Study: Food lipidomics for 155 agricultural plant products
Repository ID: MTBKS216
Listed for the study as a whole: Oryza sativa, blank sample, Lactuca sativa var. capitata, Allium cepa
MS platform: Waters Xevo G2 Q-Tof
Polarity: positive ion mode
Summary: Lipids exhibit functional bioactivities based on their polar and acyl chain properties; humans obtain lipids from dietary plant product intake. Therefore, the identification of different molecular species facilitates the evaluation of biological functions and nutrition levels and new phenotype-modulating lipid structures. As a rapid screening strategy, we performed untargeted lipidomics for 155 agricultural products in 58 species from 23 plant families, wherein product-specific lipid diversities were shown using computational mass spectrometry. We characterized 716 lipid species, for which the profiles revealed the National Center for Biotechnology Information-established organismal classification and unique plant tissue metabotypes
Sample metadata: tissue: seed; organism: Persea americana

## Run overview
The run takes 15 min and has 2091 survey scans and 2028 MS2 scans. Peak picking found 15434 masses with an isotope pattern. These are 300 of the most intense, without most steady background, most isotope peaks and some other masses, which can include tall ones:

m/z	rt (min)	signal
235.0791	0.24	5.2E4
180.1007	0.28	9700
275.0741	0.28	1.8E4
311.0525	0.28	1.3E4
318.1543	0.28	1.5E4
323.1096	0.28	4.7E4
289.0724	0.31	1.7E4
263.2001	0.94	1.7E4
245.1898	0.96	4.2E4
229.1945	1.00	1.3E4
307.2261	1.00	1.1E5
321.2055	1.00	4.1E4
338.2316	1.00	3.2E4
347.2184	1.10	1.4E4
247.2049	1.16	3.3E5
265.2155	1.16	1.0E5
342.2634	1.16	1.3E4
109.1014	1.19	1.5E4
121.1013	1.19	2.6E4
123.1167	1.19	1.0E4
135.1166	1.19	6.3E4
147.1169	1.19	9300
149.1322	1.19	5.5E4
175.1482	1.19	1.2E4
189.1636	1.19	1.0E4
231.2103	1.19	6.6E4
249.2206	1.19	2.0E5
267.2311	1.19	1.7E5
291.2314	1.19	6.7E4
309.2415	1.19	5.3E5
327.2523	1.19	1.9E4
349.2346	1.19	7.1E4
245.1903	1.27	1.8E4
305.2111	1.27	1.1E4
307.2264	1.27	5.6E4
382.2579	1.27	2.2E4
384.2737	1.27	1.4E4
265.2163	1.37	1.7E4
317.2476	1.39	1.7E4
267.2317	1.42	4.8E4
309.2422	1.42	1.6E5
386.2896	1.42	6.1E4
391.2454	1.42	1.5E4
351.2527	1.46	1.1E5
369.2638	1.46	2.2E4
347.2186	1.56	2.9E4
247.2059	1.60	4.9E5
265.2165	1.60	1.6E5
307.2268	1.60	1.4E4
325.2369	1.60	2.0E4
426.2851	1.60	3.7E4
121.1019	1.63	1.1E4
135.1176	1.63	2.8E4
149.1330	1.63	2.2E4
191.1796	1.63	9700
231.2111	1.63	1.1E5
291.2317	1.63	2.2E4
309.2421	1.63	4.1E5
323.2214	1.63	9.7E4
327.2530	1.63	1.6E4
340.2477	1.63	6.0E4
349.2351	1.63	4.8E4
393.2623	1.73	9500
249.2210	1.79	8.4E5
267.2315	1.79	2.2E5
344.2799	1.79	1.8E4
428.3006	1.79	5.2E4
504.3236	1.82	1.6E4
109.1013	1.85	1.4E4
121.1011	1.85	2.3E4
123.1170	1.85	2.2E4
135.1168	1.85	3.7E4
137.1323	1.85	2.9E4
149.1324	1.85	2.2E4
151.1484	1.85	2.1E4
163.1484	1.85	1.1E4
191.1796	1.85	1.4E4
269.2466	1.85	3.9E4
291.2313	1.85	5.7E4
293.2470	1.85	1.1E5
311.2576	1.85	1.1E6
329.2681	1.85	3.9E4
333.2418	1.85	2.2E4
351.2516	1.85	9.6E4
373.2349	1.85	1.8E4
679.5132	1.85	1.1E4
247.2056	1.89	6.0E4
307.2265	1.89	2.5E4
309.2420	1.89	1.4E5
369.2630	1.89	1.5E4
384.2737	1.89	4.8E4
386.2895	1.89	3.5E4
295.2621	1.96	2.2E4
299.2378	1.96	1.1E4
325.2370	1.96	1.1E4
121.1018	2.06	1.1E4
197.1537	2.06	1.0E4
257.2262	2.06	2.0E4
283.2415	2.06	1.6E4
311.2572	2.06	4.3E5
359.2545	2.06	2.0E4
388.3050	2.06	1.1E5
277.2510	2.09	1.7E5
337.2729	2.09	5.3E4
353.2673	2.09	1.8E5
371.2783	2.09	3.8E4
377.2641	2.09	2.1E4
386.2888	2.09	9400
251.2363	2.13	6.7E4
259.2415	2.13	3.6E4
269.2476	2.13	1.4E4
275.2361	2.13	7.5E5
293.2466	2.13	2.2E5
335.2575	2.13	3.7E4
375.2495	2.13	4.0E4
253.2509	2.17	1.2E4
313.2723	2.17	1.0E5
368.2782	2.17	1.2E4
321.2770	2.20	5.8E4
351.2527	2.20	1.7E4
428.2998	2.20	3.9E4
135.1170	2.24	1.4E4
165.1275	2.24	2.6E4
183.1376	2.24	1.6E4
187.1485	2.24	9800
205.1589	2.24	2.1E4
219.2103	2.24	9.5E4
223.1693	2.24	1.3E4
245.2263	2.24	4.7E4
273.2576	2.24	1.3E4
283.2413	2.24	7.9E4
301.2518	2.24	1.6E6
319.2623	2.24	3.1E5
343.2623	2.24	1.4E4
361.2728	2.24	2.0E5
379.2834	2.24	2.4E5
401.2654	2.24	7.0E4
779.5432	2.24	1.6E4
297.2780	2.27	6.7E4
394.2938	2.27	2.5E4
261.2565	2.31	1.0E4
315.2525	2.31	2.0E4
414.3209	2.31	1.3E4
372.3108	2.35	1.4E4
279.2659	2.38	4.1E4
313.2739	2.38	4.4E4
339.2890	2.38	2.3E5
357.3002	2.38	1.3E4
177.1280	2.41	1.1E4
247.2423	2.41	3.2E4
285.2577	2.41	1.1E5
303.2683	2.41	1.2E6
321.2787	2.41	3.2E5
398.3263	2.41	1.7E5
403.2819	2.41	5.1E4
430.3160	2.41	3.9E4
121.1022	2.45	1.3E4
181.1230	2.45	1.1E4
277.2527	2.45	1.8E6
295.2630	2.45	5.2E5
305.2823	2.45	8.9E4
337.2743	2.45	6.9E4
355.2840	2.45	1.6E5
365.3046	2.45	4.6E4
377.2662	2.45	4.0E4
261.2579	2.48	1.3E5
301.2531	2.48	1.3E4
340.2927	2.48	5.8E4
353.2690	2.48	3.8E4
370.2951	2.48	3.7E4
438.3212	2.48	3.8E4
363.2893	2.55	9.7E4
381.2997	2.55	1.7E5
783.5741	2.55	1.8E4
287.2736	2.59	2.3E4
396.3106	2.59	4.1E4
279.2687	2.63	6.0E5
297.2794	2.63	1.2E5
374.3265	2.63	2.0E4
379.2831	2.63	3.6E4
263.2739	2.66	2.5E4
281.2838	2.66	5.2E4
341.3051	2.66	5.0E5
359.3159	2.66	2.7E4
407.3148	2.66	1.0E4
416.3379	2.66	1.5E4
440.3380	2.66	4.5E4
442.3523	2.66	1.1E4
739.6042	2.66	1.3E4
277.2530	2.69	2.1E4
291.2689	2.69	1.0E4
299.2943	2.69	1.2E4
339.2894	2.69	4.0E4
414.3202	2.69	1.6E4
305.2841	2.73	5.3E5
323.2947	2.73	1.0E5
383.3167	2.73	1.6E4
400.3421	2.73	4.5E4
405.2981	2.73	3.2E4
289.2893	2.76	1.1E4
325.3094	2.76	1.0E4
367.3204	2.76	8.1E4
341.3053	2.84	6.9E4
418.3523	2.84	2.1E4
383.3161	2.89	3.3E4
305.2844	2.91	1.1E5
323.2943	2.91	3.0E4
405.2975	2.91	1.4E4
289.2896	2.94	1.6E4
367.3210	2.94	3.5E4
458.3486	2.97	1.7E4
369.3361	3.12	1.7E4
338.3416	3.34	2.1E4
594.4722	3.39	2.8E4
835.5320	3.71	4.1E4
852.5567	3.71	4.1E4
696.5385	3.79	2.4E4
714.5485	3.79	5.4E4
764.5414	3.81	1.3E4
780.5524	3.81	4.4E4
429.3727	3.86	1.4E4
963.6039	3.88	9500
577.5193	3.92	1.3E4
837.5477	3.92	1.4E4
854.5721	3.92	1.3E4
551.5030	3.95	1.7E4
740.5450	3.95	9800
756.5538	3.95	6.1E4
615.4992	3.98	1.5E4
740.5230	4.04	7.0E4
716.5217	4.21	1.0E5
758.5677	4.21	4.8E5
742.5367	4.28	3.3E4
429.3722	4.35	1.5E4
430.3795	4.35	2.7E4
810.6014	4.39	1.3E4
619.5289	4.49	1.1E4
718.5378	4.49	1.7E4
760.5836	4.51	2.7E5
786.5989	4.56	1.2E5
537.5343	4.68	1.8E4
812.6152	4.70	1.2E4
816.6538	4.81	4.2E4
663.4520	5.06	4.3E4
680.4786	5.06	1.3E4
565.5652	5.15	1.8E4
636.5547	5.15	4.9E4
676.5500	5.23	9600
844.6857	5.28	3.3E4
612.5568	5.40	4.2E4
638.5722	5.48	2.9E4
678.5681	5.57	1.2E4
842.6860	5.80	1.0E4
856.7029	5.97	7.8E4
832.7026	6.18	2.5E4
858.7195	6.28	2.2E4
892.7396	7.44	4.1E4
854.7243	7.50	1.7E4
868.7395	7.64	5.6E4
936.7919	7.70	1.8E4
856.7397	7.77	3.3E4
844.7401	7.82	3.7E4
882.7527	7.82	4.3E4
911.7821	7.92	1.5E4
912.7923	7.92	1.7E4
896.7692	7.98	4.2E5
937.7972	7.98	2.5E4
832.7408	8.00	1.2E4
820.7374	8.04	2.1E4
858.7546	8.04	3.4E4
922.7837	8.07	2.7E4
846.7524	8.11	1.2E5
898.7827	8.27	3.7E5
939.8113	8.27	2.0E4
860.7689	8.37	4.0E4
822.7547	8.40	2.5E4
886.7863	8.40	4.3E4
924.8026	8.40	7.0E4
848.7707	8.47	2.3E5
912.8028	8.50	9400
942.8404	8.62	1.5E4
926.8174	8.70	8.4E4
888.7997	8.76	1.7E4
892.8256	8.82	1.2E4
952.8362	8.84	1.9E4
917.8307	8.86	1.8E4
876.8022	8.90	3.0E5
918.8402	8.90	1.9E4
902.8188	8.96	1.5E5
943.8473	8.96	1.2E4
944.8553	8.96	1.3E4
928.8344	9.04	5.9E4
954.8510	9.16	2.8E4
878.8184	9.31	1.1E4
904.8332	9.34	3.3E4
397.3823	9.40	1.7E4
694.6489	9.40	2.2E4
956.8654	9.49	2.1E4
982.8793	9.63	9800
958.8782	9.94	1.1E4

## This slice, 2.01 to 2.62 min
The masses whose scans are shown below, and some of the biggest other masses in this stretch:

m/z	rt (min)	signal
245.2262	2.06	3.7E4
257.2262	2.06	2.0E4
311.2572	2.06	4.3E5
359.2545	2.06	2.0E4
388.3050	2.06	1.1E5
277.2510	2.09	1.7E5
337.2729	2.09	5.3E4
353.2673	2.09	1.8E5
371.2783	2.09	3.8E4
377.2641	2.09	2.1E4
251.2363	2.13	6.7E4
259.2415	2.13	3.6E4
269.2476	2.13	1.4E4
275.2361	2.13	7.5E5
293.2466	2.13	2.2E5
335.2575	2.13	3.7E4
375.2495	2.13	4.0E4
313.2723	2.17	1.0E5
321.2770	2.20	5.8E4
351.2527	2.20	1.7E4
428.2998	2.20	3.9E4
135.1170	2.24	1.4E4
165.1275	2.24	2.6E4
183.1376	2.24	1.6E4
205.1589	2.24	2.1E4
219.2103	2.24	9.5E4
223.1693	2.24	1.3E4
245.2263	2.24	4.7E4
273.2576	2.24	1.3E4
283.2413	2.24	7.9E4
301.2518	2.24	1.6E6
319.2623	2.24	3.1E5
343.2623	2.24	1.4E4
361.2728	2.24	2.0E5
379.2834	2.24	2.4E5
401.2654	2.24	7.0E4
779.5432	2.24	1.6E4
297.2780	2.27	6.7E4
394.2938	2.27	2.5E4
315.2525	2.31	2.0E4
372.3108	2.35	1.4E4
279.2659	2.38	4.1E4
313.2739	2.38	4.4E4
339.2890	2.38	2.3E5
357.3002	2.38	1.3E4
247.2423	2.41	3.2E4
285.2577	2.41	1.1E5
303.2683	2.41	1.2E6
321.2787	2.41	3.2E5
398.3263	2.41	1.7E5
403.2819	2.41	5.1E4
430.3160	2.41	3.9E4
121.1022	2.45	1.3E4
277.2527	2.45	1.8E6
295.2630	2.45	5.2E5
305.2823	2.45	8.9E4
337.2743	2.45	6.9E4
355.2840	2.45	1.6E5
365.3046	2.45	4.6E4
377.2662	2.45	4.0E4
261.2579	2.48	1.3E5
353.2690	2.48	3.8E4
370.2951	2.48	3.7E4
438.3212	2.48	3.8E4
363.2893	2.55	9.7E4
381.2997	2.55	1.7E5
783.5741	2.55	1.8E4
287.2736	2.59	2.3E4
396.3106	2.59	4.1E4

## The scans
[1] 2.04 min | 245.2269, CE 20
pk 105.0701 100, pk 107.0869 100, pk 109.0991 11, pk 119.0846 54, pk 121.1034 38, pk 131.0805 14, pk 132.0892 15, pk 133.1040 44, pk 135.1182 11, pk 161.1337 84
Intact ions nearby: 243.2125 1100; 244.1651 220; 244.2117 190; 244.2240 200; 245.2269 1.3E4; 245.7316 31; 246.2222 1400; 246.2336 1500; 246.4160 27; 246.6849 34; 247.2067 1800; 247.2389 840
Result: Composition C18H29+; not identified further.

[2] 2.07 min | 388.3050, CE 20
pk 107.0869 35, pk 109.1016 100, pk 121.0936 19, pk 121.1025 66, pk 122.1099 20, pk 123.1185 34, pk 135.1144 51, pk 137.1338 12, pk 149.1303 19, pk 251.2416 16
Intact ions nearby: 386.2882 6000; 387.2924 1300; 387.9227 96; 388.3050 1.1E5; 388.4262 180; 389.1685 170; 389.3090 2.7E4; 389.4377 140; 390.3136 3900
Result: Best ion formula, uncertain: C21H42NO5+. This ion alone may not settle the call.

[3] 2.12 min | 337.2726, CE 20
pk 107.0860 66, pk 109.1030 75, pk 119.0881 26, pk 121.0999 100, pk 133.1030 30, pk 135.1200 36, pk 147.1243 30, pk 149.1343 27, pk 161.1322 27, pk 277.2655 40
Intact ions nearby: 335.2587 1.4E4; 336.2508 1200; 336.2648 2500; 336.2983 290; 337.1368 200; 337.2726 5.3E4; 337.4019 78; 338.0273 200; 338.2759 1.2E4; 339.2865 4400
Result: Composition C21H37O3+; not identified further. Some main peaks are unassigned, so the spectrum may be mixed.

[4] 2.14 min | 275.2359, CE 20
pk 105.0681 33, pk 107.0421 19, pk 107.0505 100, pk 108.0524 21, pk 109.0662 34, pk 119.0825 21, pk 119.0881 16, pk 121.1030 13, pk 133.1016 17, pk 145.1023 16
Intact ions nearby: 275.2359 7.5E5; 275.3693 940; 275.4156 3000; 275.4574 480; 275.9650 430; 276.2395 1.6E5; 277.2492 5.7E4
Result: Best ion formula, uncertain: C19H31O+. This scan alone may not settle the call.

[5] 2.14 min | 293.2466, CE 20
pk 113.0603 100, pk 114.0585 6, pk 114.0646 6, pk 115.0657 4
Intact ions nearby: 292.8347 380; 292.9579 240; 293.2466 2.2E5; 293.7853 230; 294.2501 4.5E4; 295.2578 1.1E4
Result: Composition C19H33O2+; not identified further. This scan alone may not settle the call. Estimated probability 0.90.
Ranked candidates for C19H32O2 [M+H]+:
Androstane-3,17-diol, CC12CCC3C(CCC4CC(O)CCC43C)C1CCC2O: 7%
CCCC(=O)OC(C)(C)C1CCC(C)C2=C(C1)C(C)CC2: 3%
other: 90%
Peak assignments:
113.0603 = C6H9O2+

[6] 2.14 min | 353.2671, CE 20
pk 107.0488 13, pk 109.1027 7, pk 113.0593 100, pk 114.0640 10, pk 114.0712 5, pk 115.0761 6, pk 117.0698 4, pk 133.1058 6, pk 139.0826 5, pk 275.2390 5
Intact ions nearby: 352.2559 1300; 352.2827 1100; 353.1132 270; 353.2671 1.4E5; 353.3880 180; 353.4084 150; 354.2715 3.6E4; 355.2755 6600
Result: Best ion formula, uncertain: C21H37O4+. This scan alone may not settle the call. Estimated probability 0.83.
Peak assignments:
107.0488 = C7H7O+
113.0593 = C6H9O2+
115.0761 = C6H11O2+

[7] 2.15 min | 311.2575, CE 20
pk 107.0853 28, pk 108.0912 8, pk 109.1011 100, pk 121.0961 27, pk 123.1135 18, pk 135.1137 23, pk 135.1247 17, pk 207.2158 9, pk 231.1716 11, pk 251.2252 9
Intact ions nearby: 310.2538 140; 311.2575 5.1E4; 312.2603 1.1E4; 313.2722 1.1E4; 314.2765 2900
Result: Composition C19H35O3+; not identified further. Estimated probability 0.98.
Ranked candidates for C19H34O3 [M+H]+:
S-Methoprene, COC(C)(C)CCCC(C)CC=CC(C)=CC(=O)OC(C)C: 17%
other: 83%
Peak assignments:
107.0853 = C8H11+
109.1011 = C8H13+

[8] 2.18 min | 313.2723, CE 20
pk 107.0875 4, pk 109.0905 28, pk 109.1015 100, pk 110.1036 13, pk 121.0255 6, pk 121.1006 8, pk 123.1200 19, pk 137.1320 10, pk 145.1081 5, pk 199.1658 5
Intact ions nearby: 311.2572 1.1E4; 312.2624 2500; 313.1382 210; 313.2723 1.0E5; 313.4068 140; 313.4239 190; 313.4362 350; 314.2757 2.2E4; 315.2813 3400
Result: Best ion formula, uncertain: C19H37O3+. Estimated probability 0.55.
Peak assignments:
109.1015 = C8H13+
137.1320 = C10H17+

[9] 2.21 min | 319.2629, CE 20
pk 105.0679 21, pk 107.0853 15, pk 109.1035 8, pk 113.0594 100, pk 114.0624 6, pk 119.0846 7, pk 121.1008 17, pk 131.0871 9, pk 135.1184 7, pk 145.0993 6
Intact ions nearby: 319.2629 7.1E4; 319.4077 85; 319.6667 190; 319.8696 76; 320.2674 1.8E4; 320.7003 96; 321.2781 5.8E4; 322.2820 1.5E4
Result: Composition C21H35O2+; not identified further. This ion alone may not settle the call. Estimated probability 0.95.
Peak assignments:
107.0853 = C8H11+
113.0594 = C6H9O2+
119.0846 = C9H11+

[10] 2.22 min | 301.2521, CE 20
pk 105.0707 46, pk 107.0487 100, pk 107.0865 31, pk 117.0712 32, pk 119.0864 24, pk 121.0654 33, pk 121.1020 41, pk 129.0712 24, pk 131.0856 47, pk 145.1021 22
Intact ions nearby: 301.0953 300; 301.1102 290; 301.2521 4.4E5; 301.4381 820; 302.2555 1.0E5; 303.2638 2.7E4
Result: Composition C21H33O+; not identified further. Estimated probability 0.97.
Peak assignments:
105.0707 = C8H9+
107.0487 = C7H7O+
107.0865 = C8H11+
119.0864 = C9H11+
121.0654 = C8H9O+
131.0856 = C10H11+
145.1021 = C11H13+

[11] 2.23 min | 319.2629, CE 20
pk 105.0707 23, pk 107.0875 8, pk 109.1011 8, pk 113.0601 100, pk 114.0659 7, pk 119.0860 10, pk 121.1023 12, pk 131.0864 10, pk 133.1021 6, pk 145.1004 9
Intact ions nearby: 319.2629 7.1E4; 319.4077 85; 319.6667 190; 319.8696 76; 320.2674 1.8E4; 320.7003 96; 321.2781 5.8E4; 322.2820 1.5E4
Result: Composition C21H35O2+; not identified further. Estimated probability 0.99.
Ranked candidates for C21H34O2 [M+H]+:
3alpha-hydroxy-5alpha-pregnan-20-one, CC(=O)C1CCC2C3CCC4CC(O)CCC4(C)C3CCC12C: 10%
other: 90%
Peak assignments:
105.0707 = C8H9+
109.1011 = C8H13+
113.0601 = C6H9O2+
119.0860 = C9H11+
131.0864 = C10H11+
133.1021 = C10H13+
145.1004 = C11H13+

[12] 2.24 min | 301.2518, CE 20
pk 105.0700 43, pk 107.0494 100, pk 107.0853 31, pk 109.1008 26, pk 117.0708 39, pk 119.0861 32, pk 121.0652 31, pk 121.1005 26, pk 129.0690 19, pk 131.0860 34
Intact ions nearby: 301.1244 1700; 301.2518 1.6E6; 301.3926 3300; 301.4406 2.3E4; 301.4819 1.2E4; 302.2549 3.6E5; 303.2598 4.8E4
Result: Composition C21H33O+; not identified further. Estimated probability 0.97.
Peak assignments:
105.0700 = C8H9+
107.0494 = C7H7O+
107.0853 = C8H11+
109.1008 = C8H13+
117.0708 = C9H9+
119.0861 = C9H11+
121.0652 = C8H9O+
129.0690 = C10H9+
131.0860 = C10H11+

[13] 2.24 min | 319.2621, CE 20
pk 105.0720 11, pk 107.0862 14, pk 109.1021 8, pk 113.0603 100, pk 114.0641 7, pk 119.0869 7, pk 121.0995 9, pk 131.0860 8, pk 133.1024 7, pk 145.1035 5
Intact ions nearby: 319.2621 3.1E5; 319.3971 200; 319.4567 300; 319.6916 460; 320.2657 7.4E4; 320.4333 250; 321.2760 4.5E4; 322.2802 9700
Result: Composition C21H35O2+; not identified further. This ion alone may not settle the call. Estimated probability 0.94.
Peak assignments:
107.0862 = C8H11+
109.1021 = C8H13+
113.0603 = C6H9O2+
131.0860 = C10H11+

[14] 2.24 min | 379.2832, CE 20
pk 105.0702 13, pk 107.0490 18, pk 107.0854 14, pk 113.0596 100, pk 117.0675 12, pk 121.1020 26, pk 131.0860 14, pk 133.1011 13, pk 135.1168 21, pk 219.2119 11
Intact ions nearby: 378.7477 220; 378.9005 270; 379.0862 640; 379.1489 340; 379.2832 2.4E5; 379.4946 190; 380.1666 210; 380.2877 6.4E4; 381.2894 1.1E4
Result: Best ion formula, uncertain: C23H39O4+. This scan alone may not settle the call. Estimated probability 0.78.
Peak assignments:
105.0702 = C8H9+
107.0490 = C7H7O+
107.0854 = C8H11+
113.0596 = C6H9O2+
131.0860 = C10H11+
133.1011 = C10H13+
219.2119 = C16H27+

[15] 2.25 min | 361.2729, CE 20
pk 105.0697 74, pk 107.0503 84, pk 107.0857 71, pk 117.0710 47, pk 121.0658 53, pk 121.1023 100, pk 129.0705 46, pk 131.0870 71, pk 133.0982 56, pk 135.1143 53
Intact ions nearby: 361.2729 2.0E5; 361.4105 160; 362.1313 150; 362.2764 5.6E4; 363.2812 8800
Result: Composition C23H37O3+; not identified further. Estimated probability 0.99.
Peak assignments:
105.0697 = C8H9+
107.0857 = C8H11+
117.0710 = C9H9+
121.0658 = C8H9O+
129.0705 = C10H9+

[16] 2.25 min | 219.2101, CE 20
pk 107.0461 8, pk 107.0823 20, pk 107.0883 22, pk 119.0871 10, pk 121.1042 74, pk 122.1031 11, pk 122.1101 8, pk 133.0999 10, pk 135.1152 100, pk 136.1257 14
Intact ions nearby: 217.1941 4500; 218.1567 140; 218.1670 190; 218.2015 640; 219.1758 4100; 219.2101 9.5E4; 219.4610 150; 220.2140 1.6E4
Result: Elutes with scan 14, whose fragments include this mass, so it may be a piece formed before the scan. Going by this scan only: Best ion formula, uncertain: C16H27+. Some main peaks are unassigned, so the spectrum may be mixed.

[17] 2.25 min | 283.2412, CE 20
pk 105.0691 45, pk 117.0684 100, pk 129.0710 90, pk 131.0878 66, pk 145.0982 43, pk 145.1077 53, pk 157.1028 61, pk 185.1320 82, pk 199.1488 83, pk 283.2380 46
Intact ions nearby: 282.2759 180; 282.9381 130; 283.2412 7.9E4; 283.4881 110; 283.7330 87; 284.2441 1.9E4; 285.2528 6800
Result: Composition C21H31+; not identified further. This ion alone may not settle the call. Some main peaks are unassigned, so the spectrum may be mixed.

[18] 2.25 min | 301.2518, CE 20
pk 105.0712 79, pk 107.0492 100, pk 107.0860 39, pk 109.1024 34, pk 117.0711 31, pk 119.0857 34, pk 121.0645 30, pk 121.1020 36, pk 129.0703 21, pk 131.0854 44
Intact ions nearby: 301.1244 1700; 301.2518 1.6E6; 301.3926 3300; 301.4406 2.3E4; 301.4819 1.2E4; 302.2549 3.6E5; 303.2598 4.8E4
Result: Composition C21H33O+; not identified further. Estimated probability 0.97.
Peak assignments:
107.0492 = C7H7O+
107.0860 = C8H11+
119.0857 = C9H11+
121.0645 = C8H9O+
129.0703 = C10H9+
131.0854 = C10H11+

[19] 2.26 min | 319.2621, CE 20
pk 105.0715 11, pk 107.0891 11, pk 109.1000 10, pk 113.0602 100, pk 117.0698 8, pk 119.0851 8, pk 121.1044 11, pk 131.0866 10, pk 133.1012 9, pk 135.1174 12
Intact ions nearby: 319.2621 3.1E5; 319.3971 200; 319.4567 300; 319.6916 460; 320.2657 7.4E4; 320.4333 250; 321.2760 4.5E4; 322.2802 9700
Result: Composition C21H35O2+; not identified further. Estimated probability 0.99.
Ranked candidates for C21H34O2 [M+H]+:
3alpha-hydroxy-5alpha-pregnan-20-one, CC(=O)C1CCC2C3CCC4CC(O)CCC4(C)C3CCC12C: 10%
other: 90%
Peak assignments:
113.0602 = C6H9O2+
117.0698 = C9H9+
119.0851 = C9H11+
131.0866 = C10H11+
133.1012 = C10H13+

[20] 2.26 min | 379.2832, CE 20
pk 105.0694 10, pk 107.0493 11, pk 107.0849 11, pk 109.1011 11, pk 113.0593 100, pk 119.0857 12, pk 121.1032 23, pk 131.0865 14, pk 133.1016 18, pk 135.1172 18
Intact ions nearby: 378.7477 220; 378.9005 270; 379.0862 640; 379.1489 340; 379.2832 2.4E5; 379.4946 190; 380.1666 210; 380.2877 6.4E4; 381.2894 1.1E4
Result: Best ion formula, uncertain: C23H39O4+. This scan alone may not settle the call. Estimated probability 0.79.
Peak assignments:
105.0694 = C8H9+
107.0493 = C7H7O+
107.0849 = C8H11+
109.1011 = C8H13+
113.0593 = C6H9O2+
119.0857 = C9H11+
131.0865 = C10H11+
133.1016 = C10H13+

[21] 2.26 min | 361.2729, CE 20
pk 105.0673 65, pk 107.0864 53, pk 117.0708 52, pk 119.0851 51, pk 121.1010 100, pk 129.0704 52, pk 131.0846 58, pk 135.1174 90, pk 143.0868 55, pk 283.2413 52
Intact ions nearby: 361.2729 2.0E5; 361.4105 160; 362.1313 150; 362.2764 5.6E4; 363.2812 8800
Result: Composition C23H37O3+; not identified further. Estimated probability 0.99.
Peak assignments:
107.0864 = C8H11+
117.0708 = C9H9+
119.0851 = C9H11+
129.0704 = C10H9+
131.0846 = C10H11+
283.2413 = C21H31+ (loss of C2H6O3)

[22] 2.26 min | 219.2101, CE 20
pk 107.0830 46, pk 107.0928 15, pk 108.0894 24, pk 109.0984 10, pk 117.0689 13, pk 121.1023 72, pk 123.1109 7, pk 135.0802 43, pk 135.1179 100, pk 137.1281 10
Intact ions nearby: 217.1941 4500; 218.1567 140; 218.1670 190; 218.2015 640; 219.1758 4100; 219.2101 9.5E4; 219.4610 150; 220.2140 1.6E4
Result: Appears at about the same time as scan 14, which has this ion among its fragments, so it may be a piece formed before the scan. Without that clue: Best ion formula, uncertain: C16H27+. Estimated probability 0.65.

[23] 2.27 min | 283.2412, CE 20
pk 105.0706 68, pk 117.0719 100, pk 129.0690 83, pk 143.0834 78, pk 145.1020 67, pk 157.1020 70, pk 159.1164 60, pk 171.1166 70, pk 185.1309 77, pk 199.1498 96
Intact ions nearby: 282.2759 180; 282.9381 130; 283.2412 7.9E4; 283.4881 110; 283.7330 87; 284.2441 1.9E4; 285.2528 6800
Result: Elutes with scan 21, whose fragments include this mass, so it may be a piece broken off in the ion source. Going by this scan only: Composition C21H31+; not identified further. This ion alone may not settle the call. Some main peaks are unassigned, so the spectrum may be mixed.

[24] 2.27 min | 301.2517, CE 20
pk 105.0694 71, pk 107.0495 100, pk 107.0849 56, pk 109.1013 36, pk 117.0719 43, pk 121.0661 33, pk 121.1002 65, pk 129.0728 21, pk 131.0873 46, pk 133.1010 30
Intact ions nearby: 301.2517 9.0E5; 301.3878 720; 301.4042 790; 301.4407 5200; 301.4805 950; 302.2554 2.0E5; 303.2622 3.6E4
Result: Composition C21H33O+; not identified further. Estimated probability 0.97.
Peak assignments:
105.0694 = C8H9+
107.0495 = C7H7O+
107.0849 = C8H11+
109.1013 = C8H13+
133.1010 = C10H13+

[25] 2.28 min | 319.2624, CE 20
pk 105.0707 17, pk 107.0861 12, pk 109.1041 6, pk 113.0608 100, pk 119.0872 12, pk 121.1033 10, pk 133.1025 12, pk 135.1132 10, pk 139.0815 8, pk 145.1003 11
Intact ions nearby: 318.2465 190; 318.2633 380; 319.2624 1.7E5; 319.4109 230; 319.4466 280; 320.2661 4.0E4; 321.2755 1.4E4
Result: Composition C21H35O2+; not identified further. This ion alone may not settle the call. Estimated probability 0.95.
Peak assignments:
105.0707 = C8H9+
107.0861 = C8H11+
113.0608 = C6H9O2+
145.1003 = C11H13+

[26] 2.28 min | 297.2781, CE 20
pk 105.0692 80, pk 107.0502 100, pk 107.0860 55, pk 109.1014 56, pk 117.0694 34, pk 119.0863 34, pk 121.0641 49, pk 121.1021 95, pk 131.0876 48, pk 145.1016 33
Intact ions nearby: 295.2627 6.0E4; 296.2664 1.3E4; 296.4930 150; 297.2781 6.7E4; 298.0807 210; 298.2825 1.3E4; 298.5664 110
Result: Tentative formulas, best first: C19H37O2+, score 0.84. If right, neutral C19H36O2, [M+H]+. If C19H37O2+: fragment formulas: 119.0863 C9H11+, 109.1014 C8H13+, 107.0860 C8H11+, 105.0692 C8H9+. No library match.

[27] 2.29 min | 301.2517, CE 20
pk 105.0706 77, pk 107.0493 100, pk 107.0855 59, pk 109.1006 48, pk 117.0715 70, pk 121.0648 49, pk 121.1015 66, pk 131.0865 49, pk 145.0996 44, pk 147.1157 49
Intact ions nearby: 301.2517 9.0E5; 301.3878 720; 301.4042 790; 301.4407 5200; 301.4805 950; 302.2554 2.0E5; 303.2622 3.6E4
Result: Composition C21H33O+; not identified further. Estimated probability 0.97.
Peak assignments:
105.0706 = C8H9+
107.0493 = C7H7O+
107.0855 = C8H11+
109.1006 = C8H13+
121.0648 = C8H9O+
131.0865 = C10H11+
147.1157 = C11H15+

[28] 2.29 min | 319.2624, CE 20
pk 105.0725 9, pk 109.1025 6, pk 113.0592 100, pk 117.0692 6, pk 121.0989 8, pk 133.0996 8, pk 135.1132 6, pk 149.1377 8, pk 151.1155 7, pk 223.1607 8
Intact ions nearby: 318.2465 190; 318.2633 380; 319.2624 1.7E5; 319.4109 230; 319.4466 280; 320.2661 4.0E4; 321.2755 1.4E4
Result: Composition C21H35O2+; not identified further. This ion alone may not settle the call. Estimated probability 0.95.
Peak assignments:
113.0592 = C6H9O2+
117.0692 = C9H9+

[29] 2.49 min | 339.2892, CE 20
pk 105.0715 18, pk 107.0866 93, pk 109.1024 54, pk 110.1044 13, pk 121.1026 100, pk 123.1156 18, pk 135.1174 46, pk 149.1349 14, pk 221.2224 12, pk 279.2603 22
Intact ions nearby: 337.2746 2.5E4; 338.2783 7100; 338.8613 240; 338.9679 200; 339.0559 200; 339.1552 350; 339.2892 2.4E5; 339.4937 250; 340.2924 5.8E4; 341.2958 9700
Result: Best ion formula, uncertain: C21H39O3+. This scan alone may not settle the call.

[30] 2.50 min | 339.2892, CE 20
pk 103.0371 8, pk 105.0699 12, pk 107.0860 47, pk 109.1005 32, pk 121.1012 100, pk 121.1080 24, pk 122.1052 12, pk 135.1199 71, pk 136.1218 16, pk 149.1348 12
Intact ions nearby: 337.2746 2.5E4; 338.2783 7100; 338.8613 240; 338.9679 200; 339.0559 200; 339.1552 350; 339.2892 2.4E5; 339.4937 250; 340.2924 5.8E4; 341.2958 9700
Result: Best ion formula, uncertain: C21H39O3+. This scan alone may not settle the call. Estimated probability 0.79.
Peak assignments:
105.0699 = C8H9+
107.0860 = C8H11+
109.1005 = C8H13+

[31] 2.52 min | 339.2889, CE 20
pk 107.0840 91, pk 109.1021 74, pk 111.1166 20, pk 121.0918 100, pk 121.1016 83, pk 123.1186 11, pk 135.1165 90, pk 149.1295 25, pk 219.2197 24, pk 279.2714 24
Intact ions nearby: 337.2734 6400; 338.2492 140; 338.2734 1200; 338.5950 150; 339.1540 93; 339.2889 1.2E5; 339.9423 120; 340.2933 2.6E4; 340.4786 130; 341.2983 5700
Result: Best ion formula, uncertain: C21H39O3+. This scan alone may not settle the call. Some main peaks are unassigned, so the spectrum may be mixed.

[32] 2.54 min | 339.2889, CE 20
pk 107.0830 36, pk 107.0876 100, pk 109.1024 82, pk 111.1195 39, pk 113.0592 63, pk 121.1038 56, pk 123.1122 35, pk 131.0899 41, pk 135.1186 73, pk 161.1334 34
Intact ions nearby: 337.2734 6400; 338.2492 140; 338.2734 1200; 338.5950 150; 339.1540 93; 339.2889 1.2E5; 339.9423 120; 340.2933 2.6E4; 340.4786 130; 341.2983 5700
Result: Best ion formula, uncertain: C21H39O3+. Some main peaks are unassigned, so the spectrum may be mixed.

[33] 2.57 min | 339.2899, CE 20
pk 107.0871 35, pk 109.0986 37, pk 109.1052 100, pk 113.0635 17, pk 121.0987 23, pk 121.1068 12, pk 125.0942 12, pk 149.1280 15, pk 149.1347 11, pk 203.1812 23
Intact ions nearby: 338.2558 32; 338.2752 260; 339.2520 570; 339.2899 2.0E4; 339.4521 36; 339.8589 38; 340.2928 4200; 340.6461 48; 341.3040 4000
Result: Best ion formula, uncertain: C21H39O3+. Some main peaks are unassigned, so the spectrum may be mixed.

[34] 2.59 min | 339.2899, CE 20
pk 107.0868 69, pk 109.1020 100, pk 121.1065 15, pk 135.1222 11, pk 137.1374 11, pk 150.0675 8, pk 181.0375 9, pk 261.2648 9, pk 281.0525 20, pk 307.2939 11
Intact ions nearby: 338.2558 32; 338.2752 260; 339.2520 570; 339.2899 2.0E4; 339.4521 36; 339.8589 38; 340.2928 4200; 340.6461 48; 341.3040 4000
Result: Best ion formula, uncertain: C21H39O3+. This scan alone may not settle the call.

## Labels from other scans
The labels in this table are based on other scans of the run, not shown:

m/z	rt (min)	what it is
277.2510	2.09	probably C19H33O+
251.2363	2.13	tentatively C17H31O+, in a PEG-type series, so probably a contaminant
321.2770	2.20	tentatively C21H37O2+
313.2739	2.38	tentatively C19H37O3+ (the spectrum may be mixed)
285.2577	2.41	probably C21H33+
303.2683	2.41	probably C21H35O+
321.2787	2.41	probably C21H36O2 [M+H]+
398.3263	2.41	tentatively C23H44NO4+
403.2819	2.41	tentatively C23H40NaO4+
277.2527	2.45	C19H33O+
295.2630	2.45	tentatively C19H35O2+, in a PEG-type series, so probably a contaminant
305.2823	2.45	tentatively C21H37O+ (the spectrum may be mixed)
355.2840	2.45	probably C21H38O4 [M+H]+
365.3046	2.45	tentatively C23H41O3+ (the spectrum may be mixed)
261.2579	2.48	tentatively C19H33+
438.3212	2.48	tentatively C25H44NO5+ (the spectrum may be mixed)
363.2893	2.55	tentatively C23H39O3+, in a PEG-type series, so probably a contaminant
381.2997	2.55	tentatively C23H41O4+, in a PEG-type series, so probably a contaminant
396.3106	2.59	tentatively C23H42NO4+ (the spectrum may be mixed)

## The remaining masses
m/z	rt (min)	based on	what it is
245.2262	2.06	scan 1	probably C18H29+
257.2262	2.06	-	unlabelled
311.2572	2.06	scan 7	C19H35O3+
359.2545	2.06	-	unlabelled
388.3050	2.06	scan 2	tentatively C21H42NO5+
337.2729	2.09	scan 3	probably C21H37O3+ (the spectrum may be mixed), in a PEG-type series, so probably a contaminant
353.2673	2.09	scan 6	tentatively C21H37O4+
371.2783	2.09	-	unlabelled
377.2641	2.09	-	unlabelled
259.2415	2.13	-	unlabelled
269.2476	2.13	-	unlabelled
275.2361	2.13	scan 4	tentatively C19H31O+, in a PEG-type series, so probably a contaminant
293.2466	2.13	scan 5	probably C19H33O2+, in a PEG-type series, so probably a contaminant
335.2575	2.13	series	probably a PEG-type polymer or detergent, one of a series 44.026 Da apart in neutral mass
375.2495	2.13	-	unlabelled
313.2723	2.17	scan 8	tentatively C19H37O3+
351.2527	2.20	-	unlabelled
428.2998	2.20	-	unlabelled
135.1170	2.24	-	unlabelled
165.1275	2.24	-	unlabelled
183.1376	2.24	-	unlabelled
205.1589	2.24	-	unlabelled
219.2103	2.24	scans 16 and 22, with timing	C16H27+, probably an in-source fragment of the molecule that gives 379.2834 (tentatively C23H38O4), in a PEG-type series, so probably a contaminant
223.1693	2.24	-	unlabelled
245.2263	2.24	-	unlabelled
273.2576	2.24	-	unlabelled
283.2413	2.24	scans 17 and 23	probably C21H31+ (the spectrum may be mixed)
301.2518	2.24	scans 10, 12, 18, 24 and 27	C21H33O+
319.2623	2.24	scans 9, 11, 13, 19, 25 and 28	probably C21H35O2+, in a PEG-type series, so probably a contaminant
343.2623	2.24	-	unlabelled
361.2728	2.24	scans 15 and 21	C23H37O3+
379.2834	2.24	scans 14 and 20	tentatively C23H39O4+, which with 401.2654, 779.5432 and 219.2103 fits [M+H]+ of C23H38O4, in a PEG-type series, so probably a contaminant
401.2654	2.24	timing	probably [M+Na]+ of the molecule that gives 379.2834 (tentatively C23H38O4), in a PEG-type series, so probably a contaminant
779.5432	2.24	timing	probably [2M+Na]+ of the molecule that gives 379.2834 (tentatively C23H38O4), in a PEG-type series, so probably a contaminant
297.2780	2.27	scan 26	unlabelled
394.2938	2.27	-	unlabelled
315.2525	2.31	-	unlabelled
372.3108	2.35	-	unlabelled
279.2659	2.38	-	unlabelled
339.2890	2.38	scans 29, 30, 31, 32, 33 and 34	tentatively C21H39O3+, in a PEG-type series, so probably a contaminant
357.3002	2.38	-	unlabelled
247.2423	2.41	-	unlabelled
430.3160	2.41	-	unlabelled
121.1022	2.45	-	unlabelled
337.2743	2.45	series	probably a PEG-type polymer or detergent, one of a series 44.026 Da apart in neutral mass
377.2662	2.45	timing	probably [M+Na]+ of the molecule that gives 355.2840 (C21H38O4)
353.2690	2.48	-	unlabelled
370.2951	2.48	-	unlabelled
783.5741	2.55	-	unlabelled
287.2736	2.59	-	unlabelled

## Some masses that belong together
- At 2.24 min, 4 masses probably come from one molecule, C23H38O4, in a PEG-type series, so probably a contaminant: 379.2834 [M+H]+, 401.2654 [M+Na]+, 779.5432 [2M+Na]+ and 219.2103 fragment.
- At 2.45 min, 2 masses probably come from one molecule, C21H38O4: 355.2840 [M+H]+ and 377.2662 [M+Na]+.